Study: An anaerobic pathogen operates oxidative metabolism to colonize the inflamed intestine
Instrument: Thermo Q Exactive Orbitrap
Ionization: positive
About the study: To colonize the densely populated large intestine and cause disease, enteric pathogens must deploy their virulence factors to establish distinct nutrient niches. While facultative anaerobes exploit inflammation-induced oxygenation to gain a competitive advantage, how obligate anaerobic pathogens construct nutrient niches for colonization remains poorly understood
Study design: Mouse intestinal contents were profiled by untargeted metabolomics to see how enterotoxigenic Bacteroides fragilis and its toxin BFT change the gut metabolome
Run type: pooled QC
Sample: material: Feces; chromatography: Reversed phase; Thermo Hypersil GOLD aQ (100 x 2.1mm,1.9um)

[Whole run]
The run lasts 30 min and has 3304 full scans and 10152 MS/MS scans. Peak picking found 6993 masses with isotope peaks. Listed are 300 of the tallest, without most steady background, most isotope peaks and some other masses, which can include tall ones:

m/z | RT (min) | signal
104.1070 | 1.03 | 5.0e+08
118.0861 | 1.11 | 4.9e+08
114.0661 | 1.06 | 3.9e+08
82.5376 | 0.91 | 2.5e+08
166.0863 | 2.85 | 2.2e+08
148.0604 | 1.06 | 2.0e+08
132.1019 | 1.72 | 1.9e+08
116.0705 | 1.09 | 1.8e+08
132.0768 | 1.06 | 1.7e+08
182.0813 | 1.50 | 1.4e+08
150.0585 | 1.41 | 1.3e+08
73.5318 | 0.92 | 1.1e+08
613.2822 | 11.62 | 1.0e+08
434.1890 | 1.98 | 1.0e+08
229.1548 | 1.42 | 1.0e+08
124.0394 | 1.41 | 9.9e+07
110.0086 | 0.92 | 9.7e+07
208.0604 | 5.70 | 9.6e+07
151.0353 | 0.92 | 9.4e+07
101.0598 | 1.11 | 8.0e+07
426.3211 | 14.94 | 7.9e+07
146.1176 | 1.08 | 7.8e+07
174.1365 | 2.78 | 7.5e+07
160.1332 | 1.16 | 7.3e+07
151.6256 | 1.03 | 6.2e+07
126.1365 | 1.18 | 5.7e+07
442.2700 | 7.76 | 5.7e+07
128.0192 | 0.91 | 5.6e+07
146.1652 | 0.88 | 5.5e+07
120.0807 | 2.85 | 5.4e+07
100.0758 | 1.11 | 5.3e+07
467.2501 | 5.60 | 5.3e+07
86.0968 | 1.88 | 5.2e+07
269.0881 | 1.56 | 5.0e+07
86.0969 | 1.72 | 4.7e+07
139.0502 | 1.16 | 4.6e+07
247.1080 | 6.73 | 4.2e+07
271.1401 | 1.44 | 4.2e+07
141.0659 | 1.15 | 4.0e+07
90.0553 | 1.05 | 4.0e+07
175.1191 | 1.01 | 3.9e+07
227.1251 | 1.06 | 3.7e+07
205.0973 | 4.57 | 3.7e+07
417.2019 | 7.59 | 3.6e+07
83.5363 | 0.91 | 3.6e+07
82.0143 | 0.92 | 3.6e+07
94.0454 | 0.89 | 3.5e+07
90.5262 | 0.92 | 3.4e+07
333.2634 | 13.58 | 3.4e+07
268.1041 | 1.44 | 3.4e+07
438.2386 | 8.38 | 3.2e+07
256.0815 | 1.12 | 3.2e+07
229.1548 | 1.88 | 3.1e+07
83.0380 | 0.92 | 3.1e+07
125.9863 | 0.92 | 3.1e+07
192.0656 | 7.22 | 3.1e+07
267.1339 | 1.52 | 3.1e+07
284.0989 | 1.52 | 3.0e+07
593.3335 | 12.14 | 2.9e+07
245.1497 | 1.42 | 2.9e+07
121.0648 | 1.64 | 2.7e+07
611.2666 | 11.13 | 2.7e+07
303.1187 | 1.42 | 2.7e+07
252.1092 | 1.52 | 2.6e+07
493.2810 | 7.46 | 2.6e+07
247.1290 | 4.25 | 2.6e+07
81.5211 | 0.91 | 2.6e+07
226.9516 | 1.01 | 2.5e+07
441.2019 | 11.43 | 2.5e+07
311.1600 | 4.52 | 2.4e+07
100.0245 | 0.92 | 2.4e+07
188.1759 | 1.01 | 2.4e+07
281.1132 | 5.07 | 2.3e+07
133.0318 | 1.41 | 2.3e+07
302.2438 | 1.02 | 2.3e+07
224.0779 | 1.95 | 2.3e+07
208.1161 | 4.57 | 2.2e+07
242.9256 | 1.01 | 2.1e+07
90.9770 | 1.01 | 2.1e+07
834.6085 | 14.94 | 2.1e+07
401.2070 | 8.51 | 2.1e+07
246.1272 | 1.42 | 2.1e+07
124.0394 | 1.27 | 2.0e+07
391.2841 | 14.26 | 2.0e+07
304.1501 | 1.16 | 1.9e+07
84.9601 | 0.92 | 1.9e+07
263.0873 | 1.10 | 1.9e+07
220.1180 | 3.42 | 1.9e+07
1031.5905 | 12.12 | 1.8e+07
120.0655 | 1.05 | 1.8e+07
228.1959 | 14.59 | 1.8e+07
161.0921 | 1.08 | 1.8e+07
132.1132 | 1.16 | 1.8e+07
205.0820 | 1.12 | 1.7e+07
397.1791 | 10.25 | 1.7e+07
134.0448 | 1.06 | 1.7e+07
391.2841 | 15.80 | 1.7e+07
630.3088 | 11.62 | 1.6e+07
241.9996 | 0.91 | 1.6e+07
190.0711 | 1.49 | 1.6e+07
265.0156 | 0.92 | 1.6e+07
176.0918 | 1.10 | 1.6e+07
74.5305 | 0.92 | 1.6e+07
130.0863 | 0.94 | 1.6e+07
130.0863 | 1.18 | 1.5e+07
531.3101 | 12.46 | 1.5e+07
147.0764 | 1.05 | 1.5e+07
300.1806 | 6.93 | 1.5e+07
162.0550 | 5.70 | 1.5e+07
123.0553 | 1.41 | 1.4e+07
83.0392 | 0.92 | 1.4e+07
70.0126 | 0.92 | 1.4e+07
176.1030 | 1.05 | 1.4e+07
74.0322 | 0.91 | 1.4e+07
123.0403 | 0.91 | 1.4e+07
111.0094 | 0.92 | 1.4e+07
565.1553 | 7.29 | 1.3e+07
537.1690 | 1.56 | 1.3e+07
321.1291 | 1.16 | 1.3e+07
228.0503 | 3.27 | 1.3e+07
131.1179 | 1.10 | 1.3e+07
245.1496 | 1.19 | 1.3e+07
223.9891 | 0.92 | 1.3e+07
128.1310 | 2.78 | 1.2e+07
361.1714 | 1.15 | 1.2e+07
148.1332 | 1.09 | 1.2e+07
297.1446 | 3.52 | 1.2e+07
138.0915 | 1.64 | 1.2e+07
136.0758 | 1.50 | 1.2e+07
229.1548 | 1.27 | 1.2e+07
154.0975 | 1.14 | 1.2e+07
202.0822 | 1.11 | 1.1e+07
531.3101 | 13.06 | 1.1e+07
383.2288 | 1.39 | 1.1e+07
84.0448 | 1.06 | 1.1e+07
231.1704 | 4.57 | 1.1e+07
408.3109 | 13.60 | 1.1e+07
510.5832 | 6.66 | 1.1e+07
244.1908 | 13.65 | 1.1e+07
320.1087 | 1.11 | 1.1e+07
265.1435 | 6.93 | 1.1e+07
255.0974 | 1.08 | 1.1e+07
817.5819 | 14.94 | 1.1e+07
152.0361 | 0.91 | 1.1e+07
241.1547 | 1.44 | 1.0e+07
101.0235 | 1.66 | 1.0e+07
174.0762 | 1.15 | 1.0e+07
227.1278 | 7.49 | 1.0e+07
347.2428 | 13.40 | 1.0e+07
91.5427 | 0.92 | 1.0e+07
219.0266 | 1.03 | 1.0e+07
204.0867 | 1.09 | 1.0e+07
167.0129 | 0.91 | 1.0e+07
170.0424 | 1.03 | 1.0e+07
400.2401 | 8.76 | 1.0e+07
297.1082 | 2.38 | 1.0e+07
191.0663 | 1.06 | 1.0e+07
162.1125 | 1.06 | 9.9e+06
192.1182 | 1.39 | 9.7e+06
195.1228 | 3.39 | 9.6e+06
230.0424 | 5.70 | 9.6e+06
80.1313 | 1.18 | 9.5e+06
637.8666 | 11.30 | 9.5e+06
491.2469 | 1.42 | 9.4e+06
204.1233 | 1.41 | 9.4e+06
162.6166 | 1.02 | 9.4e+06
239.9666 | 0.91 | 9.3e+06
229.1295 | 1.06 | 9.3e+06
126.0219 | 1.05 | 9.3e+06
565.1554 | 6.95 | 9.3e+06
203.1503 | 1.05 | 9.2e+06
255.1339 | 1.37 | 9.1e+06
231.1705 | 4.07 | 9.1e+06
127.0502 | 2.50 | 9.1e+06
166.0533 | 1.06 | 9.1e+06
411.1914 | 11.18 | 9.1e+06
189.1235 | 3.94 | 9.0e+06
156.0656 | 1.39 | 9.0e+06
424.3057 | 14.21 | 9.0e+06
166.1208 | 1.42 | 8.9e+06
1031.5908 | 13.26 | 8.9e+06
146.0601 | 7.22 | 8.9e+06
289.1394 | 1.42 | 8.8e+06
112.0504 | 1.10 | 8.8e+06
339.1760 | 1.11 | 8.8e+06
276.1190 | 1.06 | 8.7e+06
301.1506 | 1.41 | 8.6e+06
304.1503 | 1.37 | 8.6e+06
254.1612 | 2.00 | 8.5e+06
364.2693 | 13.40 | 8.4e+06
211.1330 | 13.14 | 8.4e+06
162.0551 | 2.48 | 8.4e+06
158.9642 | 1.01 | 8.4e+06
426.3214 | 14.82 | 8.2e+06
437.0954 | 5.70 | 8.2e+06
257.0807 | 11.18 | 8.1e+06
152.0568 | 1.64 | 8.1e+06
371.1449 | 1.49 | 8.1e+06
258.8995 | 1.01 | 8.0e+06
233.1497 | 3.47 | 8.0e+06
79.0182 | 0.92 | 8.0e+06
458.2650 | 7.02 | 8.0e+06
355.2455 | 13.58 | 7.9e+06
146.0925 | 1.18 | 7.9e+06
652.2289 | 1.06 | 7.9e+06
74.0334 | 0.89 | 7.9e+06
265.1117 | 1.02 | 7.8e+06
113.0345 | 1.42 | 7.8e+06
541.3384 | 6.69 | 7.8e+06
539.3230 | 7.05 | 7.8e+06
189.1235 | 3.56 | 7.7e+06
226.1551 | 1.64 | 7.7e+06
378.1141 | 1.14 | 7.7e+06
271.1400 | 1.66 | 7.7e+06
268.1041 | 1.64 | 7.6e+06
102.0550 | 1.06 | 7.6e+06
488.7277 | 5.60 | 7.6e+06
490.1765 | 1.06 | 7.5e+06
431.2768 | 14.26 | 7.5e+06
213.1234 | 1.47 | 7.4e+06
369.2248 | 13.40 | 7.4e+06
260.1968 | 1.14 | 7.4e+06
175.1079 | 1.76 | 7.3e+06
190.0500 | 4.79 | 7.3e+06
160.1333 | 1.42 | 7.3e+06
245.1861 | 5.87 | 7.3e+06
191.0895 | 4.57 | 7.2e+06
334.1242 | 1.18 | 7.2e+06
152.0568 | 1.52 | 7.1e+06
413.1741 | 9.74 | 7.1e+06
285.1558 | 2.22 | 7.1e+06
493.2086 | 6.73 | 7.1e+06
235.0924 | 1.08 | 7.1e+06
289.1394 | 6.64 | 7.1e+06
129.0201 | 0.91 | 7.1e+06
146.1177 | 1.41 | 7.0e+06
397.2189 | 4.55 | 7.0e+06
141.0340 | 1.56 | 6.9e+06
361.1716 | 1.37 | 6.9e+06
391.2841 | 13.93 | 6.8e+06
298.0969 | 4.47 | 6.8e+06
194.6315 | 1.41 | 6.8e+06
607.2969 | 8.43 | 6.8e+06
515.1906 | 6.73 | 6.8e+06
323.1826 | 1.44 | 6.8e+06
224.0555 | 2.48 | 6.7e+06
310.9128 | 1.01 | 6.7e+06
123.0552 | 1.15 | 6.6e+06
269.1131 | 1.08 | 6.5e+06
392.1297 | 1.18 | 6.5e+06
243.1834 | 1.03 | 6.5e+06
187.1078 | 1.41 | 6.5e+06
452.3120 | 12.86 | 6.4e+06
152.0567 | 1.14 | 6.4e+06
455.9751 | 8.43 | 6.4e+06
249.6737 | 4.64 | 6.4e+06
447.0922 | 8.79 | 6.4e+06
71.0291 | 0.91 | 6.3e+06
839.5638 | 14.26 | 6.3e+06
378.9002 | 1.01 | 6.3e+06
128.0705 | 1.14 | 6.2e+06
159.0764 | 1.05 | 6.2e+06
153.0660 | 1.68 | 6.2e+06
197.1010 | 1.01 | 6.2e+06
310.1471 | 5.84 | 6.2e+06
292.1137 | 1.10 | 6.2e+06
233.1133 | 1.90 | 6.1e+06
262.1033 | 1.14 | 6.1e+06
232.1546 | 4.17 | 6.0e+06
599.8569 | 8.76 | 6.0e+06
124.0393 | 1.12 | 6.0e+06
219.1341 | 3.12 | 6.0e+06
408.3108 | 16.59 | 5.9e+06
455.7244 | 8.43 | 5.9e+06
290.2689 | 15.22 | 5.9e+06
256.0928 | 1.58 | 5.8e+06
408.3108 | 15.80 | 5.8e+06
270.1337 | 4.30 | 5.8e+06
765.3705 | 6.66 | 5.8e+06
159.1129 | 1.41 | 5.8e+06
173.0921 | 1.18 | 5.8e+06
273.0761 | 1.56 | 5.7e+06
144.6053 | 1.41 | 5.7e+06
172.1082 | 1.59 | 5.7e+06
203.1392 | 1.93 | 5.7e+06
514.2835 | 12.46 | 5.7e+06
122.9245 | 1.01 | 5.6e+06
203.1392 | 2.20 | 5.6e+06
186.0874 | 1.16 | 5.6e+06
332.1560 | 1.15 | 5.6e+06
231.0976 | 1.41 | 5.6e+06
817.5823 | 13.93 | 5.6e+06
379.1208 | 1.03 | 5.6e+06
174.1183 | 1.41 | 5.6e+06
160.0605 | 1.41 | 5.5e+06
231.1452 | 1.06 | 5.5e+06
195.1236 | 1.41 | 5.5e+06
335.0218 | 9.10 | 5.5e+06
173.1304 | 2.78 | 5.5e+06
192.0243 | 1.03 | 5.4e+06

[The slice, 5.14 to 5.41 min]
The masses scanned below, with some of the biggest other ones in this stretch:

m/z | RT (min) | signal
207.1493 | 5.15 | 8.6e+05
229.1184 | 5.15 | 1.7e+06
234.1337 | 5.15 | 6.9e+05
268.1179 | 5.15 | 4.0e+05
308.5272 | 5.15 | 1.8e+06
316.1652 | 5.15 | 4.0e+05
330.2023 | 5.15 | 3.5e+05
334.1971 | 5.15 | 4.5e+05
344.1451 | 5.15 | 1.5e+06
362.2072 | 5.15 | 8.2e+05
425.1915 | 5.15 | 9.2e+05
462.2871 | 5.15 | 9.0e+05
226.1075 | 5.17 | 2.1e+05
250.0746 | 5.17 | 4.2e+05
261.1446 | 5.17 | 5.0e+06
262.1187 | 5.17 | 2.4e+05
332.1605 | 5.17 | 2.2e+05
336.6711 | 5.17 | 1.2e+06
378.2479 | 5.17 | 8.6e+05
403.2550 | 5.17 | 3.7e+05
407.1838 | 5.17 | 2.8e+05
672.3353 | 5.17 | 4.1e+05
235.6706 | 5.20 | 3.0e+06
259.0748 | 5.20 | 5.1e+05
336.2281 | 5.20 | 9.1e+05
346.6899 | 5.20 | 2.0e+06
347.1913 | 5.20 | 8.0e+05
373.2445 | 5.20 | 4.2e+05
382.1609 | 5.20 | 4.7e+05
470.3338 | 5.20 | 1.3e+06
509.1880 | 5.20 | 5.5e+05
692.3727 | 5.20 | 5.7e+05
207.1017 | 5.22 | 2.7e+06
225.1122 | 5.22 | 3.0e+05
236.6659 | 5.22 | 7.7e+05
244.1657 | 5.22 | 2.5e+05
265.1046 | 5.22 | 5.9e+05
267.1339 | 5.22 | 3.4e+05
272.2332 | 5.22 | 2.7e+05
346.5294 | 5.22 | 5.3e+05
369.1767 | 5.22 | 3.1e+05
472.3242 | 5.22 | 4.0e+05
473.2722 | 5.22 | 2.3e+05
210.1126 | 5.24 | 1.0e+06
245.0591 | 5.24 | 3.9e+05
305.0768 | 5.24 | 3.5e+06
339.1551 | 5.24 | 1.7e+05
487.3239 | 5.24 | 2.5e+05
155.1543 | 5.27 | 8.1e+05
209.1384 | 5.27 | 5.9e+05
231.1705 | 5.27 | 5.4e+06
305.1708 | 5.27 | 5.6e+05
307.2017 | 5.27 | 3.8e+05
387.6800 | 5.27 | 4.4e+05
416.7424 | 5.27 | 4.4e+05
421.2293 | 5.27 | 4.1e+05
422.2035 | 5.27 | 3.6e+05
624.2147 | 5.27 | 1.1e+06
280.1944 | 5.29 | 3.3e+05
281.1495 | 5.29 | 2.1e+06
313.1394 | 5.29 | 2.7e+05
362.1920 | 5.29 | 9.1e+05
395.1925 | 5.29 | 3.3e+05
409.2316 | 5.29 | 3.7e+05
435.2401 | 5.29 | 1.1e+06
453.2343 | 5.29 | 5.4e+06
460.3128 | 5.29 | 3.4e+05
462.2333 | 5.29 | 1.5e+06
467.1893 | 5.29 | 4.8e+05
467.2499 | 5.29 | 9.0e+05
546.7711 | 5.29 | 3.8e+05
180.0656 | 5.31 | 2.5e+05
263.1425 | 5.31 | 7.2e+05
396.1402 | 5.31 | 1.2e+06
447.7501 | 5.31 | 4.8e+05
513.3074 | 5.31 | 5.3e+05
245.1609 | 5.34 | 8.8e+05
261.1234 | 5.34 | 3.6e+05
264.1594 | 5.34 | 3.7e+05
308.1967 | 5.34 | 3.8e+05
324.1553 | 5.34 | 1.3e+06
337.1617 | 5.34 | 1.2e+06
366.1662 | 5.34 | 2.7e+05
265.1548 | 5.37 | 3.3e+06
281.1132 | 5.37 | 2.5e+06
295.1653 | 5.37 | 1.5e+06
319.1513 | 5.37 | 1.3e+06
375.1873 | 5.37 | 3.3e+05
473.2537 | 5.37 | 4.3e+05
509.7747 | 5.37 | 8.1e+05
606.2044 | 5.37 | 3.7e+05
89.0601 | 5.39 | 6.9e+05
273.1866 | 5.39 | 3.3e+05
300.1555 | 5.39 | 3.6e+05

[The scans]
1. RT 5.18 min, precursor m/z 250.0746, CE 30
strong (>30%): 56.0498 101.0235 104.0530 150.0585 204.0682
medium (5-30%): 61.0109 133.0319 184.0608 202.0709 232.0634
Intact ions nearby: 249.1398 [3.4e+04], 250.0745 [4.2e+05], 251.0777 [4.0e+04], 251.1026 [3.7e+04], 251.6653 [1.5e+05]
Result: Likely N-succinyl methionine, CSCCC(NC(=O)CCC(=O)O)C(=O)O (C9H15NO5S, [M+H]+). Likely class: Carboxylic acids and derivatives.
Assigned peaks: 56.0498: C3H6N+ loss of C6H10O5S | 61.0109: C2H5S+ loss of C7H11NO5 | 101.0235: C4H5O3+ loss of C5H11NO2S | 104.0530: C4H10NS+ loss of C5H6O5 | 133.0319: C5H9O2S+ loss of C4H7NO3 | 150.0585: C5H12NO2S+ loss of C4H4O3 | 184.0608: C8H10NO4+ | 202.0709: C8H12NO5+ loss of CH4S | 204.0682: C8H14NO3S+ loss of CH2O2 | 232.0634: C9H14NO4S+ loss of H2O
Possible structures for C9H15NO5S [M+H]+ (probability): 74% N-succinyl methionine, CSCCC(NC(=O)CCC(=O)O)C(=O)O | 26% none of these

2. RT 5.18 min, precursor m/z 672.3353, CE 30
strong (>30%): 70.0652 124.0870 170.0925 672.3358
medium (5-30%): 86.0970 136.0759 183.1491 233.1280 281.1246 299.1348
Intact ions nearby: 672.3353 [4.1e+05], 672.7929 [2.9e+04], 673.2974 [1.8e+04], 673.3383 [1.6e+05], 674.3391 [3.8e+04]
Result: C32H46N7O9+; most likely C32H45N7O9 as [M+H]+. No structure assigned.
Assigned peaks: 70.0652: C4H8N+ | 86.0970: C5H12N+ | 124.0870: C6H10N3+ | 136.0759: C8H10NO+ | 170.0925: C7H12N3O2+ | 183.1491: C10H19N2O+ | 233.1280: C13H17N2O2+ | 281.1246: C12H17N4O4+ | 672.3358: C32H46N7O9+ precursor

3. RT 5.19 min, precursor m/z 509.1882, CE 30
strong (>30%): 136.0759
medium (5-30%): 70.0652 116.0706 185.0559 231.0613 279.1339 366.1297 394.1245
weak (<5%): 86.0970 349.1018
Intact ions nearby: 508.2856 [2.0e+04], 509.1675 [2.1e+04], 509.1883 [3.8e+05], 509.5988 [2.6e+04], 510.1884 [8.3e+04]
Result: C22H29N4O10+; most likely C22H28N4O10 as [M+H]+. No structure assigned.
Assigned peaks: 70.0652: C4H8N+ | 86.0970: C5H12N+ | 116.0706: C5H10NO2+ | 136.0759: C8H10NO+ | 185.0559: C7H9N2O4+ | 231.0613: C8H11N2O6+ | 279.1339: C14H19N2O4+ | 366.1297: C16H20N3O7+ loss of C6H9NO3 | 394.1245: C17H20N3O8+ loss of C5H9NO2
Possible structures for C22H28N4O10 [M+H]+ (probability): 22% NC(CC(=O)O)C(=O)NC(CC(=O)O)C(=O)NC(Cc1ccc(O)cc1)C(=O)N1CCCC1C(=O)O (in silico) | 78% none of these

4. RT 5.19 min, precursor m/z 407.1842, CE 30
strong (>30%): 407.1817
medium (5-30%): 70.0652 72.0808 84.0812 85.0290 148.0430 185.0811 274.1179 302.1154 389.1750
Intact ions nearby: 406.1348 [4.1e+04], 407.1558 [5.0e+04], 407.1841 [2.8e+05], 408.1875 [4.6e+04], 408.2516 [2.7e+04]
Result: Mass differences fit H2O to 389.1750. By mass alone: 85.0290 C4H5O2+, 84.0812 C5H10N+, 72.0808 C4H10N+, 70.0652 C4H8N+.

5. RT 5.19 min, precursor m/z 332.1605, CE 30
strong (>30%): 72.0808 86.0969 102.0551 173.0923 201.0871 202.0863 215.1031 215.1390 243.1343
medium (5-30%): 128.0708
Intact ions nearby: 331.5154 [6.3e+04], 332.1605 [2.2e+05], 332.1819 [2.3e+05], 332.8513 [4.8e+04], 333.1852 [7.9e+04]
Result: Ranked ion formulas (unconfirmed): C17H22N3O4+ 0.91. The first would be C17H21N3O4 as [M+H]+. Assuming C17H22N3O4+: peaks explained: 243.1343 C11H19N2O4+, 215.1031 C9H15N2O4+, 202.0863 C12H12NO2+, 201.0871 C8H13N2O4+, 173.0923 C7H13N2O3+, 128.0708 C6H10NO2+, 102.0551 C4H8NO2+, 86.0969 C5H12N+, 72.0808 C4H10N+. The spectrum may be mixed.

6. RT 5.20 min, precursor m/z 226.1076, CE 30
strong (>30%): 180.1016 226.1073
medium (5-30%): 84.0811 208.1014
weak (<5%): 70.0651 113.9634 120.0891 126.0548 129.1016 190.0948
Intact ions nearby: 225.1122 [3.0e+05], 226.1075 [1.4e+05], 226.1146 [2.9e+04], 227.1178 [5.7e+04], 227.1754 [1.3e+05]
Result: C11H16NO4+; most likely C11H15NO4 as [M+H]+. No structure assigned. Likely class: Carboxylic acids and derivatives.
Assigned peaks: 70.0651: C4H8N+ loss of C7H8O4 | 84.0811: C5H10N+ loss of C6H6O4 | 126.0548: C6H8NO2+ loss of C5H8O2 | 180.1016: C10H14NO2+ loss of CH2O2 | 226.1073: C11H16NO4+ precursor

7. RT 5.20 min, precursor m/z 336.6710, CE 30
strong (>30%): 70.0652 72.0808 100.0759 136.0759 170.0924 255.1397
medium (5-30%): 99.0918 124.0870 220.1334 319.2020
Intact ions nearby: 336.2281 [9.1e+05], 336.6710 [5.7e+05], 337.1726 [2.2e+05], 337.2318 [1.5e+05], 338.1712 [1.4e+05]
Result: By mass alone: 136.0759 C8H10NO+, 124.0870 C6H10N3+, 100.0759 C5H10NO+, 99.0918 C5H11N2+, 72.0808 C4H10N+, 70.0652 C4H8N+. The spectrum may be mixed.

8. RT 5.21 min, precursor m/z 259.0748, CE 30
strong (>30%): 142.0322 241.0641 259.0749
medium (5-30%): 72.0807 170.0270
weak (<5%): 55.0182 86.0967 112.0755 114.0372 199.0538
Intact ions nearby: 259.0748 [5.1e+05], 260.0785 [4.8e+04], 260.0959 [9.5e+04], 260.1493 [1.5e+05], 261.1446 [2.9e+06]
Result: C10H15N2O4S+; most likely C10H14N2O4S as [M+H]+. No structure assigned. Likely class: Carboxylic acids and derivatives.
Assigned peaks: 72.0807: C4H10N+ loss of C6H5NO4S | 86.0967: C5H12N+ loss of C5H3NO4S | 114.0372: C5H8NS+ loss of C5H7NO4 | 142.0322: C6H8NOS+ loss of C4H7NO3 | 170.0270: C7H8NO2S+ loss of C3H7NO2 | 199.0538: C8H11N2O2S+ loss of C2H4O2 | 241.0641: C10H13N2O3S+ loss of H2O | 259.0749: C10H15N2O4S+ precursor

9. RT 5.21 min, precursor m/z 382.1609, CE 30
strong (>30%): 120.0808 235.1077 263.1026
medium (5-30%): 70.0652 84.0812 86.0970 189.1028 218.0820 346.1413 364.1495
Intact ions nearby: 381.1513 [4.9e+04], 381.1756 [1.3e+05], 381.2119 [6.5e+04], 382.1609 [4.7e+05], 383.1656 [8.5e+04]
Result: Likely Asp-Phe-Thr, CC(O)C(NC(=O)C(Cc1ccccc1)NC(=O)C(N)CC(=O)O)C(=O)O or a close isomer (C17H23N3O7, [M+H]+). Likely class: Polypeptides.
Assigned peaks: 70.0652: C4H8N+ | 84.0812: C5H10N+ | 86.0970: C5H12N+ | 120.0808: C8H10N+ | 189.1028: C11H13N2O+ loss of C6H11NO6 | 218.0820: C12H12NO3+ loss of C5H12N2O4 | 235.1077: C12H15N2O3+ loss of C5H9NO4 | 263.1026: C13H15N2O4+ loss of C4H9NO3 | 364.1495: C17H22N3O6+ loss of H2O

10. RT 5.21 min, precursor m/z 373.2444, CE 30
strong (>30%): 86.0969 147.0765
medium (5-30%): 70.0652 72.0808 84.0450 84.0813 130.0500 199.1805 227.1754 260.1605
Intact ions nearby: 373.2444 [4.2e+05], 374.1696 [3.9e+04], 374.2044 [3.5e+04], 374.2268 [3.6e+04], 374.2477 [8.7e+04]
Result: C17H33N4O5+; most likely C17H32N4O5 as [M+H]+. No structure assigned.
Assigned peaks: 70.0652: C4H8N+ | 72.0808: C4H10N+ | 84.0450: C4H6NO+ | 84.0813: C5H10N+ | 86.0969: C5H12N+ | 130.0500: C5H8NO3+ | 147.0765: C5H11N2O3+ | 199.1805: C11H23N2O+ loss of C6H10N2O4 | 227.1754: C12H23N2O2+ loss of C5H10N2O3 | 260.1605: C11H22N3O4+ loss of C6H11NO

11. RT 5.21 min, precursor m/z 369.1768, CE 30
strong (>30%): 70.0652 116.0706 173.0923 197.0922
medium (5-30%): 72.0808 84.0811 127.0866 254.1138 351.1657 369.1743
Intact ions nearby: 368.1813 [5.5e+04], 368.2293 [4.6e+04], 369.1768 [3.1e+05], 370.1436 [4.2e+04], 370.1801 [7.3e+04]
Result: C16H25N4O6+; most likely C16H24N4O6 as [M+H]+. No structure assigned.
Assigned peaks: 70.0652: C4H8N+ | 72.0808: C4H10N+ | 84.0811: C5H10N+ | 116.0706: C5H10NO2+ | 127.0866: C6H11N2O+ | 173.0923: C7H13N2O3+ loss of C9H12N2O3 | 197.0922: C9H13N2O3+ loss of C7H12N2O3 | 254.1138: C11H16N3O4+ loss of C5H9NO2 | 351.1657: C16H23N4O5+ loss of H2O | 369.1743: C16H25N4O6+ precursor

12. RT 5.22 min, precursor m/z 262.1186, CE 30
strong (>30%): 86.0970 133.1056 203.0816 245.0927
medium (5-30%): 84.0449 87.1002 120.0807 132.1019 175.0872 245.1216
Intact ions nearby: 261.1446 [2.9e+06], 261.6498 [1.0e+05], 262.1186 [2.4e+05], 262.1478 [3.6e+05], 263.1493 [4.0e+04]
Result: The ion is C13H16N3O3+.
Assigned peaks: 84.0449: C4H6NO+ loss of C9H10N2O2 | 86.0970: C5H12N+ loss of C8H4N2O3 | 120.0807: C8H10N+ loss of C5H6N2O3 | 175.0872: C10H11N2O+ loss of C3H5NO2 | 203.0816: C11H11N2O2+ loss of C2H5NO | 245.0927: C13H13N2O3+ loss of NH3
Possible structures for C13H15N3O3 [M+H]+ (probability): 10% Trp-gly, NC(Cc1c[nH]c2ccccc12)C(=O)NCC(=O)O | 90% none of these

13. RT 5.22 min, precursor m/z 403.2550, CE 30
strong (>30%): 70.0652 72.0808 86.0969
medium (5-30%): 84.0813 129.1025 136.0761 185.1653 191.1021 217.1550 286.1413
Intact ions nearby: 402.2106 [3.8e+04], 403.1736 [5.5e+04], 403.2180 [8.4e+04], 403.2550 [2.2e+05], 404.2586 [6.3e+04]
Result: C18H35N4O6+; most likely C18H34N4O6 as [M+H]+. No structure assigned.
Assigned peaks: 70.0652: C4H8N+ | 72.0808: C4H10N+ | 84.0813: C5H10N+ | 86.0969: C5H12N+ | 129.1025: C6H13N2O+ | 136.0761: C8H10NO+ | 185.1653: C10H21N2O+ | 191.1021: C7H15N2O4+ | 217.1550: C10H21N2O3+ loss of C8H14N2O3 | 286.1413: C14H22O6+•

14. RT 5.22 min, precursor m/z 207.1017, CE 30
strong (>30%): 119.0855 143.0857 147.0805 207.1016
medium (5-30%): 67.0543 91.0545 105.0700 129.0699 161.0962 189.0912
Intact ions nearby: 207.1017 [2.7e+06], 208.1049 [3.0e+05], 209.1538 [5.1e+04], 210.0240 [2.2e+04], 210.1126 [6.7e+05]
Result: The ion is C12H15O3+.
Assigned peaks: 67.0543: C5H7+ loss of C7H8O3 | 91.0545: C7H7+ loss of C5H8O3 | 105.0700: C8H9+ loss of C4H6O3 | 119.0855: C9H11+ loss of C3H4O3 | 129.0699: C10H9+ loss of C2H6O3 | 143.0857: C11H11+ loss of CH2O2 + H2O | 147.0805: C10H11O+ loss of C2H4O2 | 161.0962: C11H13O+ loss of CH2O2 | 189.0912: C12H13O2+ loss of H2O | 207.1016: C12H15O3+ precursor

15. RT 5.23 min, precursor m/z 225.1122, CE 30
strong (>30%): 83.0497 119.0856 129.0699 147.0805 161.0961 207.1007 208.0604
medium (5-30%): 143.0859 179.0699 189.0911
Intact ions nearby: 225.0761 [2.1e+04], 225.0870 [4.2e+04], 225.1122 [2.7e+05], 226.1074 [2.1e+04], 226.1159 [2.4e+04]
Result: Mass differences fit H2O to 207.1007, 2 H2O to 189.0911, C2H6O to 179.0699, CH2O2 + H2O to 161.0961. By mass alone: 119.0856 C9H11+, 83.0497 C5H7O+.

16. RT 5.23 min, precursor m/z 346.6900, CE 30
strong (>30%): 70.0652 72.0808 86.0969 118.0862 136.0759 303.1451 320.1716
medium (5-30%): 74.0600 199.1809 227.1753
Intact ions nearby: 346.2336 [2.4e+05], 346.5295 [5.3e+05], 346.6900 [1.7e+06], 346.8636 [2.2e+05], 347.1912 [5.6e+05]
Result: By mass alone: 136.0759 C8H10NO+, 118.0862 C5H12NO2+, 86.0969 C5H12N+, 74.0600 C3H8NO+, 72.0808 C4H10N+, 70.0652 C4H8N+.

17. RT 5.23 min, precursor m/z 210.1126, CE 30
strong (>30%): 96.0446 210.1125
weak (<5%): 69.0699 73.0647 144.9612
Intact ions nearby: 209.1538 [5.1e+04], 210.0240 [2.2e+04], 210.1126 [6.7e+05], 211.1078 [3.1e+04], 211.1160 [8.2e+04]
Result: Tentative composition C11H16NO3+.
Assigned peaks: 69.0699: C5H9+ loss of C6H7NO3 | 73.0647: C4H9O+ loss of C7H7NO2 | 96.0446: C5H6NO+ loss of C6H10O2 | 210.1125: C11H16NO3+ precursor
Possible structures for C11H15NO3 [M+H]+ (probability): 11% 6-(4-oxo-1-pyridinyl)hexanoic acid, O=C(O)CCCCCn1ccc(=O)cc1 | 5% 6-pyridin-3-yloxyhexanoic acid, O=C(O)CCCCCOc1cccnc1 | 84% none of these

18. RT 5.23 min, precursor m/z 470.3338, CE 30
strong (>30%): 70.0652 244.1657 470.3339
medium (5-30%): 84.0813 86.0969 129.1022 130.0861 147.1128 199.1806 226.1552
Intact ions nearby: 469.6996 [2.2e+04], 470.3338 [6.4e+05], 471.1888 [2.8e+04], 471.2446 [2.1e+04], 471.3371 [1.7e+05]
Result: The ion is C23H44N5O5+. Likely class: Polypeptides.
Assigned peaks: 70.0652: C4H8N+ | 84.0813: C5H10N+ | 86.0969: C5H12N+ | 129.1022: C6H13N2O+ | 130.0861: C6H12NO2+ | 147.1128: C6H15N2O2+ | 199.1806: C11H23N2O+ | 226.1552: C11H20N3O2+ | 244.1657: C11H22N3O3+ | 470.3339: C23H44N5O5+ precursor

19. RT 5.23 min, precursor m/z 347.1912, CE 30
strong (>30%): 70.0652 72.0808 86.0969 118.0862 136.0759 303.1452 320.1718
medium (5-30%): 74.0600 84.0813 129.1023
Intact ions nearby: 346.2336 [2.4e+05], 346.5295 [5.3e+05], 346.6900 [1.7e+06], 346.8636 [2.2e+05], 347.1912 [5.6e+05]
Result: By mass alone: 136.0759 C8H10NO+, 129.1023 C6H13N2O+, 118.0862 C5H12NO2+, 86.0969 C5H12N+, 84.0813 C5H10N+, 74.0600 C3H8NO+, 72.0808 C4H10N+, 70.0652 C4H8N+. The spectrum may be mixed.

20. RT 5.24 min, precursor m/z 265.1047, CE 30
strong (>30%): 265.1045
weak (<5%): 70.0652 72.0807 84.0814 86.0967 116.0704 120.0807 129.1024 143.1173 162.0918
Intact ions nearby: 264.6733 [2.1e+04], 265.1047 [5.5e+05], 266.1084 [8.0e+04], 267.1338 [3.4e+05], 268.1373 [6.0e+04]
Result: Ranked ion formulas (unconfirmed): C10H13N6O3+ 0.62. The first would be C10H12N6O3 as [M+H]+. Assuming C10H13N6O3+: assigned ions: 116.0704 C5H10NO2+, 84.0814 C5H10N+, 72.0807 C4H10N+, 70.0652 C4H8N+.

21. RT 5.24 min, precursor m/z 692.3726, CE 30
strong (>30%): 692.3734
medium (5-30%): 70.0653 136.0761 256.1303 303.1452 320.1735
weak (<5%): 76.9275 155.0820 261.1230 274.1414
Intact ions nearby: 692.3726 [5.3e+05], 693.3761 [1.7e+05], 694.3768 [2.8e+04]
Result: C31H50N9O9+; most likely C31H49N9O9 as [M+H]+. No structure assigned. Likely class: Polypeptides.
Assigned peaks: 70.0653: C4H8N+ | 136.0761: C8H10NO+ | 155.0820: C7H11N2O2+ | 261.1230: C14H17N2O3+ | 274.1414: C12H16N7O+ | 303.1452: C15H19N4O3+ | 320.1735: C17H24N2O4+• | 692.3734: C31H50N9O9+ precursor
Possible structures for C31H49N9O9 [M+H]+ (probability): 14% CC(C)C(NC(=O)C(NC(=O)CNC(=O)C1CCCN1C(=O)C(CCCNC(=N)N)NC(=O)C(N)Cc1ccc(O)cc1)C(C)O)C(=O)O (in silico) | 86% none of these

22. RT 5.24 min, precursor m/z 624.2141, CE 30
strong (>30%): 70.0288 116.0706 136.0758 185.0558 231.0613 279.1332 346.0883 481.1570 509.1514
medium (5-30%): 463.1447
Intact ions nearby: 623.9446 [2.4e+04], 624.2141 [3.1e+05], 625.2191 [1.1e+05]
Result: C26H34N5O13+; most likely C26H33N5O13 as [M+H]+. No structure assigned.
Assigned peaks: 70.0288: C3H4NO+ | 116.0706: C5H10NO2+ | 136.0758: C8H10NO+ | 185.0558: C7H9N2O4+ | 231.0613: C8H11N2O6+ | 346.0883: C12H16N3O9+ | 463.1447: C19H27O13+ loss of C7H7N5 | 481.1570: C20H25N4O10+ loss of C6H9NO3 | 509.1514: C21H25N4O11+ loss of C5H9NO2

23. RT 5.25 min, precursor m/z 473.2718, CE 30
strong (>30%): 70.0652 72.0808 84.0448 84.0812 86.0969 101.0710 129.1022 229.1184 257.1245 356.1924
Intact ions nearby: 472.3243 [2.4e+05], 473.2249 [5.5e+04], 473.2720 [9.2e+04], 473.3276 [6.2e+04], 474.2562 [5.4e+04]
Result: Ranked ion formulas (unconfirmed): C20H37N6O7+ 0.48. By mass alone: 129.1022 C6H13N2O+, 101.0710 C4H9N2O+, 86.0969 C5H12N+, 84.0812 C5H10N+, 84.0448 C4H6NO+, 72.0808 C4H10N+, 70.0652 C4H8N+. The spectrum may be mixed.

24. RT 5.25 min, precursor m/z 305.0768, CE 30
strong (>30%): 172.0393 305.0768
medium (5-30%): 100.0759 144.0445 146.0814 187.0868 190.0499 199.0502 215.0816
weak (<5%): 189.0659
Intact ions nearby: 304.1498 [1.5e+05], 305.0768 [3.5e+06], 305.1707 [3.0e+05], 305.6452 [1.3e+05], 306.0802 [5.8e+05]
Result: Tentatively 2-(2-oxo-1,2-dihydroquinoline-4-carboxamido)succinic acid, O=C(O)CC(NC(=O)c1cc(O)nc2ccccc12)C(=O)O or a related isomer (C14H12N2O6, [M+H]+). Likely class: Carboxylic acids and derivatives.
Assigned peaks: 144.0445: C9H6NO+ loss of C5H7NO5 | 172.0393: C10H6NO2+ loss of C4H7NO4 | 187.0868: C11H11N2O+ loss of C3H2O5 | 189.0659: C10H9N2O2+ loss of C4H4O4 | 190.0499: C10H8NO3+ loss of C4H5NO3 | 199.0502: C11H7N2O2+ loss of C3H6O4 | 215.0816: C12H11N2O2+ loss of C2H2O4 | 305.0768: C14H13N2O6+ precursor
Possible structures for C14H12N2O6 [M+H]+ (probability): 30% 2-(2-oxo-1,2-dihydroquinoline-4-carboxamido)succinic acid, O=C(O)CC(NC(=O)c1cc(O)nc2ccccc12)C(=O)O | 70% none of these

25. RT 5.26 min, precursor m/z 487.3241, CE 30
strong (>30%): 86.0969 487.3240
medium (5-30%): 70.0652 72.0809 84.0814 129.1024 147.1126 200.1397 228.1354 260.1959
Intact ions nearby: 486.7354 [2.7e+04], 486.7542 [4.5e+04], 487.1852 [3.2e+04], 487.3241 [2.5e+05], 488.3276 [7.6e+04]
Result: C22H43N6O6+; most likely C22H42N6O6 as [M+H]+. No structure assigned. Likely class: Polypeptides.
Assigned peaks: 70.0652: C4H8N+ | 72.0809: C4H10N+ | 84.0814: C5H10N+ | 86.0969: C5H12N+ | 129.1024: C6H13N2O+ | 147.1126: C6H15N2O2+ | 200.1397: C9H18N3O2+ | 487.3240: C22H43N6O6+ precursor

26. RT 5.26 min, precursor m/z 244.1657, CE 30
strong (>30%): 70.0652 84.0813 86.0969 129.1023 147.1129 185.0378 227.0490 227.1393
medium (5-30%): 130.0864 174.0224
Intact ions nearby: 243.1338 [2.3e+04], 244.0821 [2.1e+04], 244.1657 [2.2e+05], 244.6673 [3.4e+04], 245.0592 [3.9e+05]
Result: Appears at about the same time as scan 18, which has this ion among its fragments, so it may be a piece broken off in the ion source. Going by this scan only: The ion is C11H22N3O3+. Likely class: Carboxylic acids and derivatives.
Assigned peaks: 70.0652: C4H8N+ loss of C7H14N2O3 | 84.0813: C5H10N+ loss of C6H12N2O3 | 86.0969: C5H12N+ loss of C6H10N2O3 | 129.1023: C6H13N2O+ loss of C5H9NO2 | 130.0864: C6H12NO2+ loss of C5H10N2O | 147.1129: C6H15N2O2+ loss of C5H7NO | 227.1393: C11H19N2O3+ loss of NH3

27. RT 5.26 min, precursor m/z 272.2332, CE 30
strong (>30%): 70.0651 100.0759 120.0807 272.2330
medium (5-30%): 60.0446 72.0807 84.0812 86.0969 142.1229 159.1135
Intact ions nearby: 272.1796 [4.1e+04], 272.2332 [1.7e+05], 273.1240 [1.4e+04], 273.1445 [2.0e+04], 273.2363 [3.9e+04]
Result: C14H30N3O2+; most likely C14H29N3O2 as [M+H]+. No structure assigned.
Assigned peaks: 60.0446: C2H6NO+ | 70.0651: C4H8N+ | 72.0807: C4H10N+ | 84.0812: C5H10N+ loss of C9H20N2O2 | 86.0969: C5H12N+ loss of C9H18N2O2 | 100.0759: C5H10NO+ loss of C9H20N2O | 120.0807: C8H10N+ | 142.1229: C8H16NO+ loss of C6H14N2O | 159.1135: C7H15N2O2+ loss of C7H15N | 272.2330: C14H30N3O2+ precursor

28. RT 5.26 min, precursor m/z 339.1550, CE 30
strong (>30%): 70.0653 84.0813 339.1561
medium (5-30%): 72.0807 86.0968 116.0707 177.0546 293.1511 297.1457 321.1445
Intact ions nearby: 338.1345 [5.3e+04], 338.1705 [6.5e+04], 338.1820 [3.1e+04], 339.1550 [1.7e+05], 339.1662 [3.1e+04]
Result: Tentative composition C16H23N2O6+.
Assigned peaks: 70.0653: C4H8N+ | 72.0807: C4H10N+ | 84.0813: C5H10N+ | 86.0968: C5H12N+ | 116.0707: C5H10NO2+ | 177.0546: C10H9O3+ loss of C6H14N2O3 | 297.1457: C14H21N2O5+ loss of C2H2O | 321.1445: C16H21N2O5+ loss of H2O | 339.1561: C16H23N2O6+ precursor

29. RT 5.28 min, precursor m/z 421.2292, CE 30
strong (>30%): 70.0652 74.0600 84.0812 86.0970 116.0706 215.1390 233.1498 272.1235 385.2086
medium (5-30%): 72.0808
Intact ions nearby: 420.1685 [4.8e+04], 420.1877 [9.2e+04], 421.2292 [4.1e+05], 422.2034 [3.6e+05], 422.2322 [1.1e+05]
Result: C17H33N4O8+; most likely C17H32N4O8 as [M+H]+. No structure assigned.
Assigned peaks: 70.0652: C4H8N+ | 72.0808: C4H10N+ | 74.0600: C3H8NO+ | 84.0812: C5H10N+ | 86.0970: C5H12N+ | 116.0706: C5H10NO2+ | 215.1390: C10H19N2O3+ | 233.1498: C10H21N2O4+ loss of C7H12N2O4 | 272.1235: C11H18N3O5+ loss of C6H15NO3 | 385.2086: C17H29N4O6+ loss of 2 H2O

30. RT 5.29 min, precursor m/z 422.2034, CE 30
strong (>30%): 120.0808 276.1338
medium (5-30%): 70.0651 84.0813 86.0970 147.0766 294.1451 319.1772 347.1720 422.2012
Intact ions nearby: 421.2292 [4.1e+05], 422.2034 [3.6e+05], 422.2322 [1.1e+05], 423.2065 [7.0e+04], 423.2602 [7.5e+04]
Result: C19H28N5O6+; most likely C19H27N5O6 as [M+H]+. No structure assigned. Likely class: Polypeptides.
Assigned peaks: 70.0651: C4H8N+ | 84.0813: C5H10N+ | 86.0970: C5H12N+ | 120.0808: C8H10N+ | 147.0766: C5H11N2O3+ | 276.1338: C14H18N3O3+ loss of C5H10N2O3 | 294.1451: C14H20N3O4+ loss of C5H8N2O2 | 319.1772: C16H23N4O3+ loss of C3H5NO3 | 347.1720: C17H23N4O4+ loss of C2H5NO2 | 422.2012: C19H28N5O6+ precursor

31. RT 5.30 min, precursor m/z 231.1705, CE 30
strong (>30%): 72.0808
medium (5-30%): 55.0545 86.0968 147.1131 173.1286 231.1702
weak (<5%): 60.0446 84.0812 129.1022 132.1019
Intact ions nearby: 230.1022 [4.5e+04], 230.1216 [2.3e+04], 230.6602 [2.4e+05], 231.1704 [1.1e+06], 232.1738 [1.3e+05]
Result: The ion is C11H23N2O3+. Likely class: Carboxylic acids and derivatives.
Assigned peaks: 55.0545: C4H7+ loss of C7H16N2O3 | 72.0808: C4H10N+ loss of C7H13NO3 | 86.0968: C5H12N+ loss of C6H11NO3 | 132.1019: C6H14NO2+ loss of C5H9NO | 147.1131: C6H15N2O2+ loss of C5H8O | 173.1286: C8H17N2O2+ loss of C3H6O | 231.1702: C11H23N2O3+ precursor

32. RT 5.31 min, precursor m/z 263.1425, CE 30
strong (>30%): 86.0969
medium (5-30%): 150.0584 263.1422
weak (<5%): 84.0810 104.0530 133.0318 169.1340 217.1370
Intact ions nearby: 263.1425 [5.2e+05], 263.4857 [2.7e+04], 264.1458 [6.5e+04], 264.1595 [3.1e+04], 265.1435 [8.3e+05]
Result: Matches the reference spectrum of H-Ile-Met-OH. Formula C11H22N2O3S, ion [M+H]+, structure C(CCSC)(NC(=O)C(N)C(C)CC)C(=O)O. A positional isomer or stereoisomer could give the same spectrum. Belongs to Organic acids and derivatives / Carboxylic acids and derivatives.
Assigned peaks: 84.0810: C5H10N+ loss of C6H13NO3S | 86.0969: C5H12N+ loss of C6H11NO3S | 104.0530: C4H10NS+ loss of C7H13NO3 | 133.0318: C5H9O2S+ loss of C6H14N2O | 150.0584: C5H12NO2S+ loss of C6H11NO | 169.1340: C9H17N2O+ loss of C2H6O2S | 217.1370: C10H21N2OS+ loss of CH2O2 | 263.1422: C11H23N2O3S+ precursor

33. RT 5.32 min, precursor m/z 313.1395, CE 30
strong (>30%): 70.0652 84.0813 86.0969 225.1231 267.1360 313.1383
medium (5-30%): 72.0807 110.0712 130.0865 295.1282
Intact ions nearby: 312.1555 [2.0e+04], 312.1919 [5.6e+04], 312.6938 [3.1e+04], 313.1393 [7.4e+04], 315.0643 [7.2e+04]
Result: The ion is C14H21N2O6+.
Assigned peaks: 70.0652: C4H8N+ | 72.0807: C4H10N+ | 84.0813: C5H10N+ | 86.0969: C5H12N+ | 130.0865: C6H12NO2+ loss of C8H9NO4 | 225.1231: C11H17N2O3+ loss of C3H4O3 | 295.1282: C14H19N2O5+ loss of H2O | 313.1383: C14H21N2O6+ precursor

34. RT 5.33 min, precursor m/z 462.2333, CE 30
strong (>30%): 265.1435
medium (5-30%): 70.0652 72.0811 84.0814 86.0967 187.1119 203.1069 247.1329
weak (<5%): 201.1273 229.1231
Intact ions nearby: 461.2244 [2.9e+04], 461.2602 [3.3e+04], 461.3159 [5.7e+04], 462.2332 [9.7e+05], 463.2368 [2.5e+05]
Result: The ion is C21H36NO10+. Likely class: Prenol lipids.
Assigned peaks: 187.1119: C13H15O+ | 201.1273: C14H17O+ | 203.1069: C13H15O2+ | 229.1231: C15H17O2+ | 247.1329: C15H19O3+ | 265.1435: C15H21O4+ loss of C6H15NO6

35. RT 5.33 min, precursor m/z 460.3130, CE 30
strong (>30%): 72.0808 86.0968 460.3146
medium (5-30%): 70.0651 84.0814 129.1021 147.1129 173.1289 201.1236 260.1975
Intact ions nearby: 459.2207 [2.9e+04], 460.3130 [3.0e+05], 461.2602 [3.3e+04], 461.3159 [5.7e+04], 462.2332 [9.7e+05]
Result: C21H42N5O6+; most likely C21H41N5O6 as [M+H]+. No structure assigned. Likely class: Polypeptides.
Assigned peaks: 70.0651: C4H8N+ | 72.0808: C4H10N+ | 84.0814: C5H10N+ | 86.0968: C5H12N+ | 129.1021: C6H13N2O+ | 147.1129: C6H15N2O2+ | 173.1289: C8H17N2O2+ | 201.1236: C9H17N2O3+ | 260.1975: C12H26N3O3+ | 460.3146: C21H42N5O6+ precursor

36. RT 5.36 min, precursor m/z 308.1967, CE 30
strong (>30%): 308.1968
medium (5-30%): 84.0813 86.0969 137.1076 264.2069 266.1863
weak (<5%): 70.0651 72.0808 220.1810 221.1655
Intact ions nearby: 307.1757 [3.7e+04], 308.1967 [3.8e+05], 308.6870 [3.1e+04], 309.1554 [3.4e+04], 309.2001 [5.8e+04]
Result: The ion is C16H26N3O3+.
Assigned peaks: 70.0651: C4H8N+ | 72.0808: C4H10N+ | 84.0813: C5H10N+ | 86.0969: C5H12N+ | 137.1076: C8H13N2+ loss of C8H13NO3 | 220.1810: C13H22N3+ loss of C3H4O3 | 221.1655: C13H21N2O+ loss of C3H5NO2 | 264.2069: C15H26N3O+ loss of CO2 | 266.1863: C14H24N3O2+ loss of C2H2O | 308.1968: C16H26N3O3+ precursor

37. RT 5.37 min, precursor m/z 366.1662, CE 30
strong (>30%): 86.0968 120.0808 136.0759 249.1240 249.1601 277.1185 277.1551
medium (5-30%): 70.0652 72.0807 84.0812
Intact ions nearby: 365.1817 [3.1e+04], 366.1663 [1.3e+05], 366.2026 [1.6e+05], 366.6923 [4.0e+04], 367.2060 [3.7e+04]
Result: Tentatively Phe-Ala-Glu, CC(NC(=O)C(N)Cc1ccccc1)C(=O)NC(CCC(=O)O)C(=O)O or a related isomer (C17H23N3O6, [M+H]+). The spectrum may be mixed.
Assigned peaks: 70.0652: C4H8N+ | 72.0807: C4H10N+ | 84.0812: C5H10N+ | 86.0968: C5H12N+ | 120.0808: C8H10N+ | 136.0759: C8H10NO+ | 249.1240: C13H17N2O3+ loss of C4H7NO3 | 249.1601: C14H21N2O2+ loss of C3H3NO4 | 277.1185: C14H17N2O4+ loss of C3H7NO2 | 277.1551: C15H21N2O3+ loss of C2H3NO3

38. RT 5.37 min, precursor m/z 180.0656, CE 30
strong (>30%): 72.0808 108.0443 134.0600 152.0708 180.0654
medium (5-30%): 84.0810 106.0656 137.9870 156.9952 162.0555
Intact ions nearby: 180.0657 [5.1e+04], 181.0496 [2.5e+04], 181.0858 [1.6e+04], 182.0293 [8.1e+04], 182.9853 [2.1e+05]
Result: The ion is C9H10NO3+.
Assigned peaks: 106.0656: C7H8N+ loss of C2H2O3 | 108.0443: C6H6NO+ loss of C3H4O2 | 134.0600: C8H8NO+ loss of CH2O2 | 152.0708: C8H10NO2+ loss of CO | 162.0555: C9H8NO2+ loss of H2O | 180.0654: C9H10NO3+ precursor

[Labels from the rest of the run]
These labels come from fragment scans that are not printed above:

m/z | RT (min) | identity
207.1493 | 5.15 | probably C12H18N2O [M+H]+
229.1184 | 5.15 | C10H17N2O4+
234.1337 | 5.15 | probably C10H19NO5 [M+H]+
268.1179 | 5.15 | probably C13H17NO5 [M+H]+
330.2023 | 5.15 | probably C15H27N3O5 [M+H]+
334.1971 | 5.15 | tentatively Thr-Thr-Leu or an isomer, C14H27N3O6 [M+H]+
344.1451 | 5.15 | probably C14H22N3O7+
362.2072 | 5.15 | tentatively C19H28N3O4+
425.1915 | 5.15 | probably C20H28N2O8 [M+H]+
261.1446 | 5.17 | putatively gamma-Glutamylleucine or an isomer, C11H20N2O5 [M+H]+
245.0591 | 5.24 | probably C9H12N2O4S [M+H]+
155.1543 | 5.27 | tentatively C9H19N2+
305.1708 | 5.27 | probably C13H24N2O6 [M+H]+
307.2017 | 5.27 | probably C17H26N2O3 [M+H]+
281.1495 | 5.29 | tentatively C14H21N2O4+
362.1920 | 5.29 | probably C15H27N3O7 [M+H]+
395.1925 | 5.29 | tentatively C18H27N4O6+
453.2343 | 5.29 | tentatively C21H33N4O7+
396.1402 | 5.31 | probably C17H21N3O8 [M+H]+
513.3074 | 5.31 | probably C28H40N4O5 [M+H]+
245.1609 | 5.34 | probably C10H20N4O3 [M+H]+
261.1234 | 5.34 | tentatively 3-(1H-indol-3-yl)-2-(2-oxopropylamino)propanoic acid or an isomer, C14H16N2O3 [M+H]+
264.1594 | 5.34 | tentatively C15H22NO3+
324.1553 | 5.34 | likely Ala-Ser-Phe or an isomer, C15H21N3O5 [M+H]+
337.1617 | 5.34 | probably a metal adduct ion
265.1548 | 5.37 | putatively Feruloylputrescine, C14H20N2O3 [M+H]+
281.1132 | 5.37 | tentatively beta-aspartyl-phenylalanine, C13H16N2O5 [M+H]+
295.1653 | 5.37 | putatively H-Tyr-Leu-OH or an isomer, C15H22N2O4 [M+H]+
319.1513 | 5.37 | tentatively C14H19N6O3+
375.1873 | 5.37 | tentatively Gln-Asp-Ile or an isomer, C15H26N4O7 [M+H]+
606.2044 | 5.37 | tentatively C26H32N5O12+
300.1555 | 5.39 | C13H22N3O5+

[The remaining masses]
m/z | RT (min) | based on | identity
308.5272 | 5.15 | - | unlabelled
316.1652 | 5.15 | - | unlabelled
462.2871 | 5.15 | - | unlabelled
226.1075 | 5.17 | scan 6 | probably C11H15NO4 [M+H]+
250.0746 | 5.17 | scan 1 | likely N-succinyl methionine, C9H15NO5S [M+H]+
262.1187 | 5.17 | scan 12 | C13H16N3O3+
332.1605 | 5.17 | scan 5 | unlabelled
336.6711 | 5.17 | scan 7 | unlabelled
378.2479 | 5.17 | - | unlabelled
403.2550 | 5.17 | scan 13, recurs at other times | probably C18H34N4O6 [M+H]+ (perhaps background, or a peak's tail)
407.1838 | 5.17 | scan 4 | unlabelled
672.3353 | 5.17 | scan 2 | probably C32H45N7O9 [M+H]+
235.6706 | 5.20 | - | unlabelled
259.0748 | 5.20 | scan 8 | probably C10H14N2O4S [M+H]+
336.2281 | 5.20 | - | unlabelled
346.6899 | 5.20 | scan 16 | unlabelled
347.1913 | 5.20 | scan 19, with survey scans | probably an isotope peak of 346.6899
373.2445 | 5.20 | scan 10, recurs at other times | probably C17H32N4O5 [M+H]+ (perhaps background, or a peak's tail)
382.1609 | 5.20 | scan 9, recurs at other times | likely Asp-Phe-Thr or an isomer, C17H23N3O7 [M+H]+ (perhaps background, or a peak's tail)
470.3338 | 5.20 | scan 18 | C23H44N5O5+
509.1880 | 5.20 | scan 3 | probably C22H28N4O10 [M+H]+
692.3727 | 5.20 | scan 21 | probably C31H49N9O9 [M+H]+
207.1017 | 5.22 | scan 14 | C12H15O3+
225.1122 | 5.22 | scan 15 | unlabelled
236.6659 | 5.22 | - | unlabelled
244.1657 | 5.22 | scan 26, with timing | C11H22N3O3+, probably an in-source fragment of the molecule that gives 470.3338 (C23H44N5O5+)
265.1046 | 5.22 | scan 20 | unlabelled
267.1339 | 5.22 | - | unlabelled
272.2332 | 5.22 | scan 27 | probably C14H29N3O2 [M+H]+
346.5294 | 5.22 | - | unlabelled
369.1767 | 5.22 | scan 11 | probably C16H24N4O6 [M+H]+
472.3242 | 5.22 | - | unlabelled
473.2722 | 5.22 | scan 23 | unlabelled
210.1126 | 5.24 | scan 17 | tentatively C11H16NO3+
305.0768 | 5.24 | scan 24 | tentatively 2-(2-oxo-1,2-dihydroquinoline-4-carboxamido)succinic acid or an isomer, C14H12N2O6 [M+H]+
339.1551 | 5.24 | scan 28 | tentatively C16H23N2O6+
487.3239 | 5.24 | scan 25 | probably C22H42N6O6 [M+H]+
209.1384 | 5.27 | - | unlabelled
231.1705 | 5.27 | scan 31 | C11H23N2O3+
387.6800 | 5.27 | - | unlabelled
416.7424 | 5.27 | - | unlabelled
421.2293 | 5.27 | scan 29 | probably C17H32N4O8 [M+H]+
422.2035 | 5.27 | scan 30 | probably C19H27N5O6 [M+H]+
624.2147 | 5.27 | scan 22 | probably C26H33N5O13 [M+H]+
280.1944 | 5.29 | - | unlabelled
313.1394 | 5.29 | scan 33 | C14H21N2O6+
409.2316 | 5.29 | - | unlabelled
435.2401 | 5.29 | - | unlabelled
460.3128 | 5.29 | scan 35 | probably C21H41N5O6 [M+H]+
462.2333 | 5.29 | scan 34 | C21H36NO10+
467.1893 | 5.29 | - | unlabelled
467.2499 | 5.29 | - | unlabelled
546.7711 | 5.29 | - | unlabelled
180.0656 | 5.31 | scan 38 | C9H10NO3+
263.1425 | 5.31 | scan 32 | putatively H-Ile-Met-OH or an isomer, C11H22N2O3S [M+H]+
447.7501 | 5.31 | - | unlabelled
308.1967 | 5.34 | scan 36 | C16H26N3O3+
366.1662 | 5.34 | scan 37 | tentatively Phe-Ala-Glu or an isomer, C17H23N3O6 [M+H]+ (the spectrum may be mixed)
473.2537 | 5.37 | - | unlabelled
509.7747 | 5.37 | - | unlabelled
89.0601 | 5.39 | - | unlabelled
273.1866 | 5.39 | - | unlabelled